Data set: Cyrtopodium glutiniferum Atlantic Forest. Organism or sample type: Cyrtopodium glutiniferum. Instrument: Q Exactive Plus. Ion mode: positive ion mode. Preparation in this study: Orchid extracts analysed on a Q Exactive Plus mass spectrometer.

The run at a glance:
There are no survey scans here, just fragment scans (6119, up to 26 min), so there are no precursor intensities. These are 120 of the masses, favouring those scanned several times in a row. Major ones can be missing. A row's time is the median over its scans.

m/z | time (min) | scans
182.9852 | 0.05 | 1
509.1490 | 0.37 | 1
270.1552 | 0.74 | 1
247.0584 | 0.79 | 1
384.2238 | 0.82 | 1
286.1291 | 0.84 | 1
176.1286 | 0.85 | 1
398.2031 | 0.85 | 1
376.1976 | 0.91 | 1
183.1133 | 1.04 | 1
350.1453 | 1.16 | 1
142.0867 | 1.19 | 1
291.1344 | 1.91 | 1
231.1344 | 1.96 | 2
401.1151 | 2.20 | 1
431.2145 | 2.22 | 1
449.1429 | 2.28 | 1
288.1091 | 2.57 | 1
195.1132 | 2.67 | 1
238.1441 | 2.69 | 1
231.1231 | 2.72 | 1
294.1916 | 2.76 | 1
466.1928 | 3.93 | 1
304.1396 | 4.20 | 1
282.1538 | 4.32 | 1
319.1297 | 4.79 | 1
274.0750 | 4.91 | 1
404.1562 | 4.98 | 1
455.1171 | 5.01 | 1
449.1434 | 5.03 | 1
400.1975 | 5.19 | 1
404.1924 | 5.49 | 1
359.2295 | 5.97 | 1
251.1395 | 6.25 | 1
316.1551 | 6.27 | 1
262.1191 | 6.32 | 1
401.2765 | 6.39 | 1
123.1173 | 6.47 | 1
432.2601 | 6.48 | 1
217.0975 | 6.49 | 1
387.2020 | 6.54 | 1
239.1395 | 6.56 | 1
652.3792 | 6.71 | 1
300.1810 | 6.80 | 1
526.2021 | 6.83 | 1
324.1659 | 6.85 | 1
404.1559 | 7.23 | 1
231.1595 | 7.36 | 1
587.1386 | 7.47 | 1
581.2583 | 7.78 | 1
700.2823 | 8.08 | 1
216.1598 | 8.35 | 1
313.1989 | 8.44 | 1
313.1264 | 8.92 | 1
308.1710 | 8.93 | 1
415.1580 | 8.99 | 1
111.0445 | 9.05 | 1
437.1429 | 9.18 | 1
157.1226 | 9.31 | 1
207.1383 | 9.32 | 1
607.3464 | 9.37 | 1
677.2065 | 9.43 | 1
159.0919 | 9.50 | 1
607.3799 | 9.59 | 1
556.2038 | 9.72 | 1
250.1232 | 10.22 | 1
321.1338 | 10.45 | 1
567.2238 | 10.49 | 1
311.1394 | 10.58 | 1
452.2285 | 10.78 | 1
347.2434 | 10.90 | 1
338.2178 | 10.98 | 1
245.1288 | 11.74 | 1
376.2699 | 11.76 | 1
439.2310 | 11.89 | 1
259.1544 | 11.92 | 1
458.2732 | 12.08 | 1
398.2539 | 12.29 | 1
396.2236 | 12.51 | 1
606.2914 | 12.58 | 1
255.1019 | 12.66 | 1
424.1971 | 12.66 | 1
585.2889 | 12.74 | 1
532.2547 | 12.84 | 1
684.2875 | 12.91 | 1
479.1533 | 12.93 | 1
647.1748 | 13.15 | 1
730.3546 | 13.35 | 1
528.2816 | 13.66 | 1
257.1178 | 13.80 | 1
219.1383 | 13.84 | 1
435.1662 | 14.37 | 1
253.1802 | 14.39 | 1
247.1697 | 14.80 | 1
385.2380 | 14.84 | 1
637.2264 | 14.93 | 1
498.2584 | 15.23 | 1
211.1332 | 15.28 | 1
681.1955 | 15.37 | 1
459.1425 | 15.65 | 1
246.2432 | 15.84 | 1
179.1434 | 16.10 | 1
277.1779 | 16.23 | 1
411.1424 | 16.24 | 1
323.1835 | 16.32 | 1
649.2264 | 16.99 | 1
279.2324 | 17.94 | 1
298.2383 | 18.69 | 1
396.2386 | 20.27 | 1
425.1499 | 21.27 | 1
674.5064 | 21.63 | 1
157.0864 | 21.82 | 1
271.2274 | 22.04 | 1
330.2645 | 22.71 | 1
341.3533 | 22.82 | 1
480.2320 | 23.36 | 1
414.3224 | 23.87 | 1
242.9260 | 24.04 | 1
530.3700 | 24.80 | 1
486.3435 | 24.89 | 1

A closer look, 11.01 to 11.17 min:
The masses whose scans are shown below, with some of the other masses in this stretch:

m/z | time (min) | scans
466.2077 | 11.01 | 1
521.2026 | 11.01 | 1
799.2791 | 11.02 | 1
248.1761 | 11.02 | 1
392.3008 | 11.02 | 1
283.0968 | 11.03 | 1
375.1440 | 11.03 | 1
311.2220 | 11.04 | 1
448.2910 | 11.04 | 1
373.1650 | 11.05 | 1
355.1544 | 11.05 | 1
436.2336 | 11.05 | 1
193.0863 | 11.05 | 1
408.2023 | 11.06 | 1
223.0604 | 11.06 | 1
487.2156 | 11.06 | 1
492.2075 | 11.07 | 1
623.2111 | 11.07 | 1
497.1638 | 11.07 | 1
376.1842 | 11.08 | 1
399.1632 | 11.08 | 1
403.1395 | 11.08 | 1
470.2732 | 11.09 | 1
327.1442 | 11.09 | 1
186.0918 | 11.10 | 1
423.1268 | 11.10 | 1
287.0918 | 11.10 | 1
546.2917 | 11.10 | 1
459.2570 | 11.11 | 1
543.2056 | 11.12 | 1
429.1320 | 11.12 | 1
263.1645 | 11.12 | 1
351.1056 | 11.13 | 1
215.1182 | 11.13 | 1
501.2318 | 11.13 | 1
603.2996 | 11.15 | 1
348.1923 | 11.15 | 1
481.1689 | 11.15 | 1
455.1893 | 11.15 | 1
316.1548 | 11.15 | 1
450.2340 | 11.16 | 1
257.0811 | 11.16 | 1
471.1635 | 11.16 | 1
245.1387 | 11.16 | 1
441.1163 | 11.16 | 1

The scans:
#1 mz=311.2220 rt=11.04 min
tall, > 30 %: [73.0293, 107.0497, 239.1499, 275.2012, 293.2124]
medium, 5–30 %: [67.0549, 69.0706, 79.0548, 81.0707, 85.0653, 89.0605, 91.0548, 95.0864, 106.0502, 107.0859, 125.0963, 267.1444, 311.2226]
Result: The ion is C18H31O4+.
Peaks: 67.0549 C5H7+ | 69.0706 C5H9+ | 73.0293 C3H5O2+ | 79.0548 C6H7+ | 81.0707 C6H9+ | 85.0653 C5H9O+ | 91.0548 C7H7+ | 95.0864 C7H11+ | 107.0497 C7H7O+ | 107.0859 C8H11+ | 125.0963 C8H13O+ | 275.2012 C18H27O2+ | 293.2124 C18H29O3+ | 311.2226 precursor

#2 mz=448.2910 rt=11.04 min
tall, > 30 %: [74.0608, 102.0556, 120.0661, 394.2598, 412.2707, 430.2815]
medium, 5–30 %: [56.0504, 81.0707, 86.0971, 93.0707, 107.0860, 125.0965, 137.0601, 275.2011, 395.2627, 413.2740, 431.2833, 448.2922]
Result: Likely formula C22H41NO8 ([M+H]+, ion C22H42NO8+).
Peaks: 56.0504 C3H6N+ | 74.0608 C3H8NO+ | 81.0707 C6H9+ | 86.0971 C5H12N+ | 93.0707 C7H9+ | 102.0556 C4H8NO2+ | 107.0860 C8H11+ | 120.0661 C4H10NO3+ | 125.0965 C8H13O+ | 137.0601 C8H9O2+ | 394.2598 C22H36NO5+ | 412.2707 C22H38NO6+ | 430.2815 C22H40NO7+ | 448.2922 precursor

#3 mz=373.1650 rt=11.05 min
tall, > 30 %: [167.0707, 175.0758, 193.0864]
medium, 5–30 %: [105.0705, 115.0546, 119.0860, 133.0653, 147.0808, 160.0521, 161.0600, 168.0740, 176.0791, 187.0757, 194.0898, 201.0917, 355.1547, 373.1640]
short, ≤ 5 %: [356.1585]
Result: The ion is C21H25O6+.
Possible structures for C21H26O7 [M+H-H2O]+ (probability): COc1cc(CC(CO)c2cc(C=CCO)cc(OC)c2O)cc(OC)c1O (in silico): 10% | something else: 90%
Peaks: 105.0705 C8H9+ | 115.0546 C9H7+ | 119.0860 C9H11+ | 133.0653 C9H9O+ | 147.0808 C10H11O+ | 161.0600 C10H9O2+ | 167.0707 C9H11O3+ | 175.0758 C11H11O2+ | 187.0757 C12H11O2+ | 193.0864 C11H13O3+ | 201.0917 C13H13O2+ | 373.1640 precursor

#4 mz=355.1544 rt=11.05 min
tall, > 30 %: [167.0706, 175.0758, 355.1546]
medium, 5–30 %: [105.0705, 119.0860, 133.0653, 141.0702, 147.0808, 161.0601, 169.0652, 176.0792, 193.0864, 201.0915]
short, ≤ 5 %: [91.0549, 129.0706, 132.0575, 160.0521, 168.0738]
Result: The ion is C21H23O5+.
Peaks: 91.0549 C7H7+ | 105.0705 C8H9+ | 119.0860 C9H11+ | 133.0653 C9H9O+ | 141.0702 C11H9+ | 147.0808 C10H11O+ | 161.0601 C10H9O2+ | 167.0706 C9H11O3+ | 169.0652 C12H9O+ | 175.0758 C11H11O2+ | 193.0864 C11H13O3+ | 201.0915 C13H13O2+ | 355.1546 precursor

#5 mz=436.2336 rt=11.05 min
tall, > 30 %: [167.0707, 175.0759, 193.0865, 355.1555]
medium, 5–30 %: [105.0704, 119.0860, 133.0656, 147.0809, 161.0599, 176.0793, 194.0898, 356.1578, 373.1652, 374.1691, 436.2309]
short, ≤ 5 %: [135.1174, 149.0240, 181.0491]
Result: Likely formula C23H30O7 ([M+NH4]+, ion C23H34NO7+).
Peaks: 105.0704 C8H9+ | 119.0860 C9H11+ | 133.0656 C9H9O+ | 147.0809 C10H11O+ | 161.0599 C10H9O2+ | 167.0707 C9H11O3+ | 175.0759 C11H11O2+ | 193.0865 C11H13O3+ | 355.1555 C21H23O5+ | 436.2309 precursor

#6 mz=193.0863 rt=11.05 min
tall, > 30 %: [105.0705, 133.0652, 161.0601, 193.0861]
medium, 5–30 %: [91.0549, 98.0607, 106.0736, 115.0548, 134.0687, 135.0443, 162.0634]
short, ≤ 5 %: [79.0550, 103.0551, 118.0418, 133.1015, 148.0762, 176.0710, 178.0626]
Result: The ion is C11H13O3+.
Peaks: 79.0550 C6H7+ | 91.0549 C7H7+ | 103.0551 C8H7+ | 105.0705 C8H9+ | 115.0548 C9H7+ | 133.0652 C9H9O+ | 135.0443 C8H7O2+ | 161.0601 C10H9O2+ | 193.0861 precursor

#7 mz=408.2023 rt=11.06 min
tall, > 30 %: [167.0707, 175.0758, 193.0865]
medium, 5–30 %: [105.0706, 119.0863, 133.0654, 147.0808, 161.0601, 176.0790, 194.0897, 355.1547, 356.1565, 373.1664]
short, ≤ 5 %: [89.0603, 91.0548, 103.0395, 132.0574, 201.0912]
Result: Likely formula C21H26O7 ([M+NH4]+, ion C21H30NO7+).
Peaks: 89.0603 C4H9O2+ | 91.0548 C7H7+ | 105.0706 C8H9+ | 119.0863 C9H11+ | 133.0654 C9H9O+ | 147.0808 C10H11O+ | 161.0601 C10H9O2+ | 167.0707 C9H11O3+ | 175.0758 C11H11O2+ | 193.0865 C11H13O3+ | 201.0912 C13H13O2+ | 373.1664 C21H25O6+

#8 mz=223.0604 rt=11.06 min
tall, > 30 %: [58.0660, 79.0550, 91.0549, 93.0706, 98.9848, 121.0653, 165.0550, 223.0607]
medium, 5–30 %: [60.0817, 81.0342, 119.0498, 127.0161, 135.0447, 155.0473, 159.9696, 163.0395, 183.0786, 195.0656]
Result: The ion is C11H11O5+.
Peaks: 79.0550 C6H7+ | 81.0342 C5H5O+ | 91.0549 C7H7+ | 93.0706 C7H9+ | 119.0498 C8H7O+ | 121.0653 C8H9O+ | 135.0447 C8H7O2+ | 163.0395 C9H7O3+ | 165.0550 C9H9O3+ | 195.0656 C10H11O4+ | 223.0607 precursor

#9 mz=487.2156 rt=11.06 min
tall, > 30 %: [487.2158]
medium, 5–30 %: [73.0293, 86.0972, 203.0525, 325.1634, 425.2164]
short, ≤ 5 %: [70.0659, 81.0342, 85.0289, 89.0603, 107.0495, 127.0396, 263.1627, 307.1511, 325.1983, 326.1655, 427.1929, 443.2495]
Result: Neutral losses: C6H10O5 to 325.1634. Small ions: 127.0396 C6H7O3+, 107.0495 C7H7O+, 89.0603 C4H9O2+, 86.0972 C5H12N+, 85.0289 C4H5O2+, 81.0342 C5H5O+, 73.0293 C3H5O2+, 70.0659 C4H8N+. Commonly read as 89.0603 (polyethylene glycol unit), 86.0972 (leucine or isoleucine immonium), though other structures fit.

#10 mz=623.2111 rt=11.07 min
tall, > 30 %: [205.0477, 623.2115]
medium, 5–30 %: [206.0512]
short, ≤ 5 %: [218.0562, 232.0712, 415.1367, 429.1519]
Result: Likely formula C31H36O12 ([M+Na]+, ion C31H36NaO12+).
Peaks: 205.0477 C9H10NaO4+ | 623.2115 precursor

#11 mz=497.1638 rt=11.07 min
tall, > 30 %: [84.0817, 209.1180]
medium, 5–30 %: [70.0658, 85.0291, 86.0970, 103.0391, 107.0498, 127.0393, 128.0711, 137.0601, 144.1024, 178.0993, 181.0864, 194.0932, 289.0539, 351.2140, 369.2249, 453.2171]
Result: Small ions: 144.1024 C7H14NO2+, 128.0711 C6H10NO2+, 127.0393 C6H7O3+, 107.0498 C7H7O+, 103.0391 C4H7O3+, 86.0970 C5H12N+, 85.0291 C4H5O2+, 84.0817 C5H10N+, 70.0658 C4H8N+. Commonly read as 84.0817 (lysine or pipecolate immonium), though other structures fit.

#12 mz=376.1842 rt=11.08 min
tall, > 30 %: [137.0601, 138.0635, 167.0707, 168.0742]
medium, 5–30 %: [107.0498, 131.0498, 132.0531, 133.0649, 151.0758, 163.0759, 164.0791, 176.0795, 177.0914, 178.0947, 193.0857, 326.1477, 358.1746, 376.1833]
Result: Neutral losses: H2O to 358.1746. Small ions: 107.0498 C7H7O+.

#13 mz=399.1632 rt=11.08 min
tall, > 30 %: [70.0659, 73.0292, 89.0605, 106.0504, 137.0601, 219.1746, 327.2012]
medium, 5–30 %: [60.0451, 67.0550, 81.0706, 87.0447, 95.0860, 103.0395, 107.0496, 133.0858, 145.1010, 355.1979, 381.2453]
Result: Small ions: 107.0496 C7H7O+, 106.0504 C3H8NO3+, 103.0395 C4H7O3+, 95.0860 C7H11+, 89.0605 C4H9O2+, 87.0447 C4H7O2+, 81.0706 C6H9+, 73.0292 C3H5O2+, 70.0659 C4H8N+, 67.0550 C5H7+, 60.0451 C2H6NO+. Commonly read as 89.0605 (polyethylene glycol unit), 70.0659 (proline immonium), though other structures fit.

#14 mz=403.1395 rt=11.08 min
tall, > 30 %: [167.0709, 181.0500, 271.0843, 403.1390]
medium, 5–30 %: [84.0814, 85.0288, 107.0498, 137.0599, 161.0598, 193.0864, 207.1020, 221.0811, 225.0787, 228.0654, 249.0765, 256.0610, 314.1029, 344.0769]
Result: Small ions: 107.0498 C7H7O+, 85.0288 C4H5O2+, 84.0814 C5H10N+.

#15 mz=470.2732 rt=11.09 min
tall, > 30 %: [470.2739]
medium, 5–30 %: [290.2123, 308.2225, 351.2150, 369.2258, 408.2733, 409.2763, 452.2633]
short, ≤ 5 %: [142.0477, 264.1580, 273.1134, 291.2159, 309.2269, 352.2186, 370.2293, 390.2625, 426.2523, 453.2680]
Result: Appears at about the same time as scan 2, and the two masses fit one molecule, C22H41NO8, as [M+H]+ there and [M+Na]+ here. So this ion is probably C22H41NNaO8+.

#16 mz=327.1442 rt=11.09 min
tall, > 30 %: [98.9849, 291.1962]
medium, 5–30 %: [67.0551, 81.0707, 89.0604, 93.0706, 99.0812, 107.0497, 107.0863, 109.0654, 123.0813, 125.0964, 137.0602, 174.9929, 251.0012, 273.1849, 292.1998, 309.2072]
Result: The ion is C16H23O7+. Another ion of the same compound would help confirm this. Much of the strong signal is not assigned to this ion.

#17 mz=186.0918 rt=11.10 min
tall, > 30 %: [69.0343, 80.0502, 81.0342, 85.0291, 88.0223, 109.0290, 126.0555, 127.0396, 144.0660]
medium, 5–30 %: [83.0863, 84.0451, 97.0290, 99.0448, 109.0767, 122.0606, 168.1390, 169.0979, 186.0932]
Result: Tentative composition C12H12NO+. Much of the strong signal is not assigned to this ion.

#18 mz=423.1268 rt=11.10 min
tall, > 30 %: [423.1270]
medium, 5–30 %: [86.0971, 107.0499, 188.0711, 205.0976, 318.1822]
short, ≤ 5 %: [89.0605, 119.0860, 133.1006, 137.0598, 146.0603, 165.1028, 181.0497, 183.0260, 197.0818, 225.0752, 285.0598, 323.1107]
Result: Small ions: 165.1028 C9H13N2O+, 119.0860 C9H11+, 107.0499 C7H7O+, 89.0605 C4H9O2+, 86.0971 C5H12N+. Commonly read as 86.0971 (leucine or isoleucine immonium), though other structures fit.

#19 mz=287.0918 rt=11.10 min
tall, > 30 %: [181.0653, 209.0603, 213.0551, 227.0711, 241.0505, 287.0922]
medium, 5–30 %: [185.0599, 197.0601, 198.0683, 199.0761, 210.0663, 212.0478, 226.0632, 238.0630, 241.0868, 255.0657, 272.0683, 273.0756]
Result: The ion is C16H15O5+.
Peaks: 181.0653 C13H9O+ | 185.0599 C12H9O2+ | 197.0601 C13H9O2+ | 198.0683 C13H10O2+• | 199.0761 C13H11O2+ | 209.0603 C14H9O2+ | 212.0478 C13H8O3+• | 213.0551 C13H9O3+ | 226.0632 C14H10O3+• | 227.0711 C14H11O3+ | 238.0630 C15H10O3+• | 241.0505 C14H9O4+ | 241.0868 C15H13O3+ | 255.0657 C15H11O4+ | 287.0922 precursor

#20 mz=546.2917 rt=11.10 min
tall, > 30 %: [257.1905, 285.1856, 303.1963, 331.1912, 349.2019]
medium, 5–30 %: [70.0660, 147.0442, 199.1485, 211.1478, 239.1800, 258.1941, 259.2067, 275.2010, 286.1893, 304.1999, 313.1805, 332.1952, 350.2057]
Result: Likely formula C26H40O11 ([M+NH4]+, ion C26H44NO11+). Class: Prenol lipids.
Peaks: 147.0442 C9H7O2+ | 199.1485 C15H19+ | 239.1800 C18H23+ | 257.1905 C18H25O+ | 259.2067 C18H27O+ | 285.1856 C19H25O2+ | 303.1963 C19H27O3+ | 349.2019 C20H29O5+

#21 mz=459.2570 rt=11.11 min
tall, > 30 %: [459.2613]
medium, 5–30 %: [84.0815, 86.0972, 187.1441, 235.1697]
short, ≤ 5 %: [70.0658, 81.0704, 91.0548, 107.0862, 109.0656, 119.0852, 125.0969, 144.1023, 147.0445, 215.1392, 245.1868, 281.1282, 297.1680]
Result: Tentative composition C19H35N6O7+. This spectrum alone may not be enough to confirm it.
Peaks: 70.0658 C4H8N+ | 81.0704 C6H9+ | 84.0815 C5H10N+ | 86.0972 C5H12N+ | 91.0548 C7H7+ | 107.0862 C8H11+ | 109.0656 C7H9O+ | 119.0852 C9H11+ | 125.0969 C8H13O+ | 144.1023 C7H14NO2+ | 147.0445 C9H7O2+ | 235.1697 C15H23O2+ | 245.1868 C12H25N2O3+ | 459.2613 precursor

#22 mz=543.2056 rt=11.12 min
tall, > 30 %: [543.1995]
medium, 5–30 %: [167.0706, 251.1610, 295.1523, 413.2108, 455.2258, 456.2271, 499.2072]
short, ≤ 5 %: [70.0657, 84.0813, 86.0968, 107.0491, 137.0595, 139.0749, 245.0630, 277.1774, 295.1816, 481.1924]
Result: Small ions: 86.0968 C5H12N+, 84.0813 C5H10N+, 70.0657 C4H8N+. Commonly read as 86.0968 (leucine or isoleucine immonium), 70.0657 (proline immonium), though other structures fit.

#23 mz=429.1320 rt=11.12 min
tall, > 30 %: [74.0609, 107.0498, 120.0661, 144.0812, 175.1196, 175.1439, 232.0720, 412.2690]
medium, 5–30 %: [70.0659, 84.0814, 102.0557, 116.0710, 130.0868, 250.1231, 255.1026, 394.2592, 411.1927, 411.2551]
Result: Elutes with scan 7, and the two masses fit one molecule, C21H26O7, as [M+NH4]+ there and [M+K]+ here. Without that clue: Small ions: 144.0812 C10H10N+, 130.0868 C6H12NO2+, 120.0661 C4H10NO3+, 116.0710 C5H10NO2+, 107.0498 C7H7O+, 102.0557 C4H8NO2+, 84.0814 C5H10N+, 74.0609 C3H8NO+, 70.0659 C4H8N+. Commonly read as 84.0814 (lysine or pipecolate immonium), 70.0659 (proline immonium), though other structures fit.

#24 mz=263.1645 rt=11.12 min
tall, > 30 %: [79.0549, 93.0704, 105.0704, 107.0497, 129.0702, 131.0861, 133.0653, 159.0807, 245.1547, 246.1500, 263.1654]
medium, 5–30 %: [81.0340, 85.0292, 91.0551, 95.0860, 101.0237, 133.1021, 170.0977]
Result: Neutral losses: H2O to 245.1547. Small ions: 133.1021 C10H13+, 131.0861 C10H11+, 129.0702 C10H9+, 107.0497 C7H7O+, 105.0704 C8H9+, 101.0237 C4H5O3+, 95.0860 C7H11+, 93.0704 C7H9+, 91.0551 C7H7+, 85.0292 C4H5O2+, 81.0340 C5H5O+, 79.0549 C6H7+. Commonly read as 91.0551 (benzyl or tropylium), though other structures fit.

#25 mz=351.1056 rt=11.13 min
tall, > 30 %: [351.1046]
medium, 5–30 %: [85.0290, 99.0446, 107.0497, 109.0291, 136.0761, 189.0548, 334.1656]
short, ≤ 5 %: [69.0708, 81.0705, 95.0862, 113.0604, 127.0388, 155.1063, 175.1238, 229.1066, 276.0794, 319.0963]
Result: Small ions: 136.0761 C8H10NO+, 113.0604 C6H9O2+, 109.0291 C6H5O2+, 107.0497 C7H7O+, 99.0446 C5H7O2+, 95.0862 C7H11+, 85.0290 C4H5O2+, 81.0705 C6H9+, 69.0708 C5H9+. Commonly read as 136.0761 (tyrosine immonium), though other structures fit.

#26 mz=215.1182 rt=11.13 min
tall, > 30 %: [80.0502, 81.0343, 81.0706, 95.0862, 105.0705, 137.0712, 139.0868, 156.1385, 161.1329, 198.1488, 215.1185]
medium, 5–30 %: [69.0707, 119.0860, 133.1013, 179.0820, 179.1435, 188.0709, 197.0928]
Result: Likely formula C13H14N2O ([M+H]+, ion C13H15N2O+). This scan alone may not settle the call.
Peaks: 69.0707 C5H9+ | 80.0502 C5H6N+ | 81.0343 C5H5O+ | 81.0706 C6H9+ | 95.0862 C7H11+ | 105.0705 C8H9+ | 119.0860 C9H11+ | 133.1013 C10H13+ | 137.0712 C7H9N2O+ | 139.0868 C7H11N2O+ | 215.1185 precursor

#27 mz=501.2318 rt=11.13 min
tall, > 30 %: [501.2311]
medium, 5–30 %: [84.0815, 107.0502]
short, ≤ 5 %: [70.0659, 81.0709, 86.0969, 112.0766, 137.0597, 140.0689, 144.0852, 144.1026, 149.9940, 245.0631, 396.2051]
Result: Small ions: 144.1026 C7H14NO2+, 112.0766 C6H10NO+, 107.0502 C7H7O+, 86.0969 C5H12N+, 84.0815 C5H10N+, 70.0659 C4H8N+. Commonly read as 86.0969 (leucine or isoleucine immonium), 84.0815 (lysine or pipecolate immonium), 70.0659 (proline immonium), though other structures fit.

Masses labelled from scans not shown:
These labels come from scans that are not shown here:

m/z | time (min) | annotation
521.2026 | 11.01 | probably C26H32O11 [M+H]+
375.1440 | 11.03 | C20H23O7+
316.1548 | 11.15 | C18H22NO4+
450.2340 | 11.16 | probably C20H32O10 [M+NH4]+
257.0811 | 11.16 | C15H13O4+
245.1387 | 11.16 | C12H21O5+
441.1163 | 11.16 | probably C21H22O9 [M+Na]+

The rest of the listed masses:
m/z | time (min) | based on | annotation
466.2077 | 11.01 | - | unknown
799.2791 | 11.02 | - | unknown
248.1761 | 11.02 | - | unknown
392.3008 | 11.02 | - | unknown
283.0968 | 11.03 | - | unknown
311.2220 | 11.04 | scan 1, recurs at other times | C18H31O4+ (perhaps background, or a peak's tail)
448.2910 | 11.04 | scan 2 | probably C22H41NO8 [M+H]+
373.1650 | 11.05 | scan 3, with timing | probably [M+H-H2O]+ of the molecule that gives 408.2023 (C21H26O7)
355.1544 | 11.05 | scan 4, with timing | probably [M+H-2H2O]+ of the molecule that gives 408.2023 (C21H26O7)
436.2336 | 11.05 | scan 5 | probably C23H30O7 [M+NH4]+
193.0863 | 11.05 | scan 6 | C11H13O3+
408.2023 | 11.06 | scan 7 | probably C21H26O7 [M+NH4]+
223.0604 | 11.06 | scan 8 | C11H11O5+
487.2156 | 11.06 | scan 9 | unknown
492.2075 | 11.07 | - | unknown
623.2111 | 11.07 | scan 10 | probably C31H36O12 [M+Na]+
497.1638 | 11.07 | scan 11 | unknown
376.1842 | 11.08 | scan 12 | unknown
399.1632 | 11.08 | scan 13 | unknown
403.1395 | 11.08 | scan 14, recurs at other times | unknown (perhaps background, or a peak's tail)
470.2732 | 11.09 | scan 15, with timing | probably [M+Na]+ of the molecule that gives 448.2910 (C22H41NO8)
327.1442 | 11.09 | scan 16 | probably C16H23O7+ (the spectrum may be mixed)
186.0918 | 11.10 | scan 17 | tentatively C12H12NO+ (the spectrum may be mixed)
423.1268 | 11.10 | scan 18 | unknown
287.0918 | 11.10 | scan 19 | C16H15O5+
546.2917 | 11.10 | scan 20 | probably C26H40O11 [M+NH4]+
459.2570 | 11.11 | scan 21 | tentatively C19H35N6O7+
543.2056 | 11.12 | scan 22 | unknown
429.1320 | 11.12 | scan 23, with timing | probably [M+K]+ of the molecule that gives 408.2023 (C21H26O7)
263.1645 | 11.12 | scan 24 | unknown
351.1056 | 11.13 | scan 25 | unknown
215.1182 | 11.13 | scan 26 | probably C13H14N2O [M+H]+
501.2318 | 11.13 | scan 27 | unknown
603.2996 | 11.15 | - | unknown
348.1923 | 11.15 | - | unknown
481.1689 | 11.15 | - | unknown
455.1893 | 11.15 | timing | probably [M+Na]+ of the molecule that gives 450.2340 (C20H32O10)
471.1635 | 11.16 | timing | probably [M+K]+ of the molecule that gives 450.2340 (C20H32O10)

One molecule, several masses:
- At 11.04 min, 2 masses probably come from one molecule, C22H41NO8: 448.2910 [M+H]+ and 470.2732 [M+Na]+.
- At 11.06 min, 4 masses probably come from one molecule, C21H26O7: 408.2023 [M+NH4]+, 429.1320 [M+K]+, 373.1650 [M+H-H2O]+ and 355.1544 [M+H-2H2O]+.
- At 11.16 min, 3 masses probably come from one molecule, C20H32O10: 450.2340 [M+NH4]+, 455.1893 [M+Na]+ and 471.1635 [M+K]+.